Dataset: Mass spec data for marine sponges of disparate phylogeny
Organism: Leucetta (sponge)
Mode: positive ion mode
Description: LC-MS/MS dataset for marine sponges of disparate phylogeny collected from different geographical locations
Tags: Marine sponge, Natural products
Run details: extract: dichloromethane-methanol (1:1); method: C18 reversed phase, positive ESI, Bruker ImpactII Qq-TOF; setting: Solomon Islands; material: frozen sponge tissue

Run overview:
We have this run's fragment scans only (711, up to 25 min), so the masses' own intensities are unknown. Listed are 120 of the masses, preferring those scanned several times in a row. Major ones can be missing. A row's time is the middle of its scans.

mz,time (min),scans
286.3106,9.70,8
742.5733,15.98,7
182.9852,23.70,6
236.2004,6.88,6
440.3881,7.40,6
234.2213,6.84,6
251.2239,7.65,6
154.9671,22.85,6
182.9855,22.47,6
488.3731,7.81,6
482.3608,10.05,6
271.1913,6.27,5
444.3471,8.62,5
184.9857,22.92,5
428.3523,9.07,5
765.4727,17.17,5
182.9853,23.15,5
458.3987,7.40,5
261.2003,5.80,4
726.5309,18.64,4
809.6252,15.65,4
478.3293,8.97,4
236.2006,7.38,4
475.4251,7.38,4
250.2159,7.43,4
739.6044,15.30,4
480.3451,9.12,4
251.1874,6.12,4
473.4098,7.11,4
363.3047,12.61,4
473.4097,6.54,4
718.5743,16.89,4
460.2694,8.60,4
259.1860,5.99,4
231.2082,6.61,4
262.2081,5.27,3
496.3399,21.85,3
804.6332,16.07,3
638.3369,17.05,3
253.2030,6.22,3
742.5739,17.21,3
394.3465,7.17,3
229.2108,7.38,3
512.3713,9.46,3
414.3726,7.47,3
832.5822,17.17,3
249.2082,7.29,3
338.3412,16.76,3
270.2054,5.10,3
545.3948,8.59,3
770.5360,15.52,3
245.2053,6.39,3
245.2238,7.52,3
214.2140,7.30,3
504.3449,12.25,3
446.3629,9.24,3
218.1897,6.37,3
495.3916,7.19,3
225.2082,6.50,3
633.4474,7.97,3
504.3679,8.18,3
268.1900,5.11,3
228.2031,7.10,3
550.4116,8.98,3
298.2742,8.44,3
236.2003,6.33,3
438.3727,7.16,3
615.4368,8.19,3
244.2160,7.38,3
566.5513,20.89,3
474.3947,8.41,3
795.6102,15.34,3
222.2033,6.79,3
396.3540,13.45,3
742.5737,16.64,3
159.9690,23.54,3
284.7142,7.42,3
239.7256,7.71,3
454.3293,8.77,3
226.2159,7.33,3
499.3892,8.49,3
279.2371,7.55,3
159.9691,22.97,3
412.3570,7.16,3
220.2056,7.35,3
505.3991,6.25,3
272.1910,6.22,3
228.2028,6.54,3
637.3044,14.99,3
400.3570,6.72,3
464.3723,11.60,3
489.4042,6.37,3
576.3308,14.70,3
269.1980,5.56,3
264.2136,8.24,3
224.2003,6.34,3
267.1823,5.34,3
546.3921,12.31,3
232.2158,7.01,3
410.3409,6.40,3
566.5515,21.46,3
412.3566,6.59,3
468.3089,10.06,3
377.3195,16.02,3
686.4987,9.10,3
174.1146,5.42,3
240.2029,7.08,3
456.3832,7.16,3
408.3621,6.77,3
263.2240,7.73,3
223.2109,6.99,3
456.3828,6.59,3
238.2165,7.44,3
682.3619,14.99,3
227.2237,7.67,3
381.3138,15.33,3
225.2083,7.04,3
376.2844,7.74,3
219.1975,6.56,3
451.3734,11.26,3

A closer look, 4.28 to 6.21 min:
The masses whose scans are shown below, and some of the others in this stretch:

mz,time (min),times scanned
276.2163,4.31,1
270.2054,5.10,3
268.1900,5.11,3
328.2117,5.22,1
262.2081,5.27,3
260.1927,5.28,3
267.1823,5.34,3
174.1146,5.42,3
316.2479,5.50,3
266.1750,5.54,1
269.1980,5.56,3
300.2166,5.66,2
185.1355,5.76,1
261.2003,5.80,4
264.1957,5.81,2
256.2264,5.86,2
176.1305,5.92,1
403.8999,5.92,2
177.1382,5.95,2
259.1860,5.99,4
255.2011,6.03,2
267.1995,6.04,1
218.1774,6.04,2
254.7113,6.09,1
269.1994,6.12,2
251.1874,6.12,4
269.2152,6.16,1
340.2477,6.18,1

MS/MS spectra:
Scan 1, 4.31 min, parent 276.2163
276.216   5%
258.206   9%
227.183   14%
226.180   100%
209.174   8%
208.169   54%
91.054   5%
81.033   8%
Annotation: C14H30NO4+ fits the precursor's mass; [M+H]+ of C14H29NO4. Structure not assigned.

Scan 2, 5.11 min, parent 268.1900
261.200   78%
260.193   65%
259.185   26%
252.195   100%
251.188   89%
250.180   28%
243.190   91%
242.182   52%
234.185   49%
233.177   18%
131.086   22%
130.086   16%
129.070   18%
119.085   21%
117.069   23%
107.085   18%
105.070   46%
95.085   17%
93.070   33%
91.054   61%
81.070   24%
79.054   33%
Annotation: Precursor loses H2O to 250.180. C15H26NO3+; most likely C15H25NO3 as [M+H]+. No structure assigned. (p = 0.78)

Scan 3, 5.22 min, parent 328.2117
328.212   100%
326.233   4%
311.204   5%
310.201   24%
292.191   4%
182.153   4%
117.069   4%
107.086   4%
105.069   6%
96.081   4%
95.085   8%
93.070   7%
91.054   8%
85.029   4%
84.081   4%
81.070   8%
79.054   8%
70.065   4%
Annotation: Best ion formula, uncertain: C17H30NO5+. (p = 0.82)

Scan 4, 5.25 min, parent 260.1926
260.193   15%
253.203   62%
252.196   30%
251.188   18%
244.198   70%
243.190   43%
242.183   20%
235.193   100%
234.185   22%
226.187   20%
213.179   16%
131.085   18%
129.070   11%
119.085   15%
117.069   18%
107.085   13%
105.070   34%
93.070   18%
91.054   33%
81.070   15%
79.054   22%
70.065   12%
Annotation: Precursor loses H2O to 242.183. No formula scored well. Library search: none.

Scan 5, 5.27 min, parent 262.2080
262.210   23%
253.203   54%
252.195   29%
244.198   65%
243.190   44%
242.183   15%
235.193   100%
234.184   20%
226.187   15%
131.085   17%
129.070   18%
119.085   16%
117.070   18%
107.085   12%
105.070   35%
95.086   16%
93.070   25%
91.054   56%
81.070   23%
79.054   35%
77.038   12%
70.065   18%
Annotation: Precursor loses H2O to 244.198, 2 H2O to 226.187. No formula scored well. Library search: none.

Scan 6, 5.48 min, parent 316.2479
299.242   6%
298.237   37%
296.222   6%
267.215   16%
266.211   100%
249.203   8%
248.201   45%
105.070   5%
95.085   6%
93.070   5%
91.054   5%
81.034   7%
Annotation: Fragment formulas: 298.237 C17H32NO3+, 266.211 C16H28NO2+, 248.201 C16H26NO+, 105.070 C8H9+, 95.085 C7H11+, 81.034 C5H5O+. Ion formula C17H34NO4+; adduct and structure open. (p = 1.00)

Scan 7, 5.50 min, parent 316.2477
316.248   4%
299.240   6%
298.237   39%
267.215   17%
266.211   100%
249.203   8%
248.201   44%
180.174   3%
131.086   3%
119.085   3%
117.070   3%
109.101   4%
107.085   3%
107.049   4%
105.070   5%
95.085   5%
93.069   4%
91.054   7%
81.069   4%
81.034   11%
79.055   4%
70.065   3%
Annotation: Ion formula C17H34NO4+; adduct and structure open. (p = 1.00)

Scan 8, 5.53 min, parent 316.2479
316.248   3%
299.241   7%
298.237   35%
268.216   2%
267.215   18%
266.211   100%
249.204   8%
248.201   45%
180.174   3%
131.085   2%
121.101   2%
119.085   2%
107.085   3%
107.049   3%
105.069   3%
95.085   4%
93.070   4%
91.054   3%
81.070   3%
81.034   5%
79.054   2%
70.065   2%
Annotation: Fragment formulas: 298.237 C17H32NO3+, 266.211 C16H28NO2+, 248.201 C16H26NO+, 81.034 C5H5O+. Ion formula C17H34NO4+; adduct and structure open. (p = 1.00)

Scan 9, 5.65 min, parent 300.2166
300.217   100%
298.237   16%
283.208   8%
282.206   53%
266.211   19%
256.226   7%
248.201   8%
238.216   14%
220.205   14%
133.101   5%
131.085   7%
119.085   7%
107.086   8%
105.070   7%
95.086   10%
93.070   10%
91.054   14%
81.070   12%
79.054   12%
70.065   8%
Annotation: Ion formula C16H30NO4+; adduct and structure open. (p = 1.00)

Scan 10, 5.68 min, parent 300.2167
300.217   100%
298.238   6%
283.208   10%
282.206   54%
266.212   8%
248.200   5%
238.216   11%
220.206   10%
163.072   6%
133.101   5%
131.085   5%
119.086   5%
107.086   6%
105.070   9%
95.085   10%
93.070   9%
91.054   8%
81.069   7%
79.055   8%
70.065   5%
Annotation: Assigned product ions: 282.206 C16H28NO3+, 238.216 C15H28NO+, 220.206 C15H26N+, 95.085 C7H11+. Ion formula C16H30NO4+; adduct and structure open. (p = 1.00)

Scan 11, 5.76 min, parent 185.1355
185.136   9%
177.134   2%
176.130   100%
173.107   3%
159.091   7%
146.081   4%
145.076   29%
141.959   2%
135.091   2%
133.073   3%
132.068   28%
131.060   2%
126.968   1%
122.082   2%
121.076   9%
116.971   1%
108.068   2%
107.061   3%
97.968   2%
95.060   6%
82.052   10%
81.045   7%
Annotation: No formula scored well. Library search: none.

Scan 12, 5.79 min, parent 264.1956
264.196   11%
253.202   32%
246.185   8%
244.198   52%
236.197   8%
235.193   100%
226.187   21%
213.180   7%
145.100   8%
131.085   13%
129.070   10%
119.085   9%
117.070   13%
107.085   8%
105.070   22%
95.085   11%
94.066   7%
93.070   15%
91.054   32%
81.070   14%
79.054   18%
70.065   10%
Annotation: Ion formula C16H26NO2+; adduct and structure open. (p = 0.99)

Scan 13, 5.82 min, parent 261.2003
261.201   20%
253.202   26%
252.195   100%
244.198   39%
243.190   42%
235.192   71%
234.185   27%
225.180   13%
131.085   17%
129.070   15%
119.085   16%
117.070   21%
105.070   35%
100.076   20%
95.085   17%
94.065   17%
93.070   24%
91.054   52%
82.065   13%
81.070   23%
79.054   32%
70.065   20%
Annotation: Precursor loses H2O to 243.190, 2 H2O to 225.180. By mass alone: 70.065 C4H8N+. No formula scored well. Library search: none.

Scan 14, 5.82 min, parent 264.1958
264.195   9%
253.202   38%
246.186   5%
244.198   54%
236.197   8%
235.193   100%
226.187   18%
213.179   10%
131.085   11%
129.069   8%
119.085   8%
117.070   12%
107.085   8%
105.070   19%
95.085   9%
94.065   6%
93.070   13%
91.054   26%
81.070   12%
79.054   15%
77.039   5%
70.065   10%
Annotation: Fragment formulas: 105.070 C8H9+, 91.054 C7H7+, 79.054 C6H7+. Ion formula C16H26NO2+; adduct and structure open. (p = 0.99)

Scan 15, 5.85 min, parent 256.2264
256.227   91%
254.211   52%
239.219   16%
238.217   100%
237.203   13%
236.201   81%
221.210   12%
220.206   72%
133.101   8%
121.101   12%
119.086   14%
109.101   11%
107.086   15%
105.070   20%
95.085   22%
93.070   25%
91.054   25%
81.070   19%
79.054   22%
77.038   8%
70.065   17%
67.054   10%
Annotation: Fragments: 238.217 C15H28NO+, 220.206 C15H26N+, 93.070 C7H9+, 91.054 C7H7+. C15H30NO2+; most likely C15H29NO2 as [M+H]+. No structure assigned. (p = 0.93)

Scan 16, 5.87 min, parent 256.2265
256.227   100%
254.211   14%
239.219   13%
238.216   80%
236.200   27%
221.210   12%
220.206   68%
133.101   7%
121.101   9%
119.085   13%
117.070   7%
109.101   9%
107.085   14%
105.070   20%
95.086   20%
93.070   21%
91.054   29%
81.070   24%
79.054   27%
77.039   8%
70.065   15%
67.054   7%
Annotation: Assigned ions: 238.216 C15H28NO+, 220.206 C15H26N+, 91.054 C7H7+, 79.054 C6H7+. C15H30NO2+; most likely C15H29NO2 as [M+H]+. No structure assigned. (p = 0.93)

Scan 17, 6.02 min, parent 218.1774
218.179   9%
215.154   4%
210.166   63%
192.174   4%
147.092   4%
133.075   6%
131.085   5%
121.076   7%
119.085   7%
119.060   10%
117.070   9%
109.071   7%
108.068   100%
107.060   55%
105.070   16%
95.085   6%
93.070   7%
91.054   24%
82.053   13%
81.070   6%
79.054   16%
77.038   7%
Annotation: No formula scored well. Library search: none.

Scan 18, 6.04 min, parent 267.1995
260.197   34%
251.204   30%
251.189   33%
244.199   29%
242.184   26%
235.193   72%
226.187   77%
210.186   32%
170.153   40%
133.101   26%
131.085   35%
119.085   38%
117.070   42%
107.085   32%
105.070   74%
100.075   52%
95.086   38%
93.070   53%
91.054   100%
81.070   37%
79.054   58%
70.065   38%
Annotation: No formula scored well. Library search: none.

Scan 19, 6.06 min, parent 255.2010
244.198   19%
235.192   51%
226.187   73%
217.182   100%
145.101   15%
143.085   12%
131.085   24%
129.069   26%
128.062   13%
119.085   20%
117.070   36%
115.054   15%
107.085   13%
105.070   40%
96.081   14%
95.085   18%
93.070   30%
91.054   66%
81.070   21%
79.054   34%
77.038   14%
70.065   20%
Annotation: No formula scored well. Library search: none.

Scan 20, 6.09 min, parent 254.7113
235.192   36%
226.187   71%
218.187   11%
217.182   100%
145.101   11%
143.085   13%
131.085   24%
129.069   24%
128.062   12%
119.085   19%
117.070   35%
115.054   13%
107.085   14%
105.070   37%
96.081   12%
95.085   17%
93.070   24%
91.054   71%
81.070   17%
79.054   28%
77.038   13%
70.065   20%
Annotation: No formula scored well. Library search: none.

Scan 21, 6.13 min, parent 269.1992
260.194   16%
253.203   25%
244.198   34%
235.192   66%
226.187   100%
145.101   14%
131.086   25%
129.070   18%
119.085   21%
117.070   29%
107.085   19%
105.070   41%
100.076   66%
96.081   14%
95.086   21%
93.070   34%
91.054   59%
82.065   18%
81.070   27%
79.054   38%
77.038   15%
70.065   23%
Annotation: By mass alone: 117.070 C9H9+, 105.070 C8H9+, 93.070 C7H9+, 91.054 C7H7+, 79.054 C6H7+. No formula scored well. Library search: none.

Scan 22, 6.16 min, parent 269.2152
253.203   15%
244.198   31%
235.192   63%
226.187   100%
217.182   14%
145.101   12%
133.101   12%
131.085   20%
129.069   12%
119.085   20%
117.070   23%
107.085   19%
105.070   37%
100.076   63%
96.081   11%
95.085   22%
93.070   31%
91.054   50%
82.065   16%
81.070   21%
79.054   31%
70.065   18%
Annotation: No formula scored well. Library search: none.

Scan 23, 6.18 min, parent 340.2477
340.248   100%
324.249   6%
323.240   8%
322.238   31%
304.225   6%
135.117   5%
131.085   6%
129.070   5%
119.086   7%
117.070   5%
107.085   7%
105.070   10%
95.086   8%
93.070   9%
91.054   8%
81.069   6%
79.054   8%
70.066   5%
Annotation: C19H34NO4+; most likely C19H33NO4 as [M+H]+. No structure assigned. (p = 0.77)

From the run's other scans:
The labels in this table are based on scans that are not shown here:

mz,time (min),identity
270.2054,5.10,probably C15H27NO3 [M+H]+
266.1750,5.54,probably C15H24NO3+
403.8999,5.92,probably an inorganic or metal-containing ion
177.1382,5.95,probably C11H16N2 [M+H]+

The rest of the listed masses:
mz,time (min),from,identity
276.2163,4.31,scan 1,probably C14H29NO4 [M+H]+
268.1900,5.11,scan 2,probably C15H25NO3 [M+H]+
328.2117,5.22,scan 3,tentatively C17H30NO5+
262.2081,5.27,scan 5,unlabelled
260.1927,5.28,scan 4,unlabelled
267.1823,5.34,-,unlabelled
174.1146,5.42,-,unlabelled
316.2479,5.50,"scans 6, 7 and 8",C17H34NO4+
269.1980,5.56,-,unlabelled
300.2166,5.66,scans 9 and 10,C16H30NO4+
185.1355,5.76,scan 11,unlabelled
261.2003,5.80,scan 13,unlabelled
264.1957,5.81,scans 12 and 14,C16H26NO2+
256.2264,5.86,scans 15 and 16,probably C15H29NO2 [M+H]+
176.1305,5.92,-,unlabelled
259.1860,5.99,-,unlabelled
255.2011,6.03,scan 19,unlabelled
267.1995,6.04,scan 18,unlabelled
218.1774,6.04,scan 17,unlabelled
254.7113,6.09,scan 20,unlabelled
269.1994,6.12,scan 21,unlabelled
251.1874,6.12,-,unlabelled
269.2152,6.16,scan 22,unlabelled
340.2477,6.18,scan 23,probably C19H33NO4 [M+H]+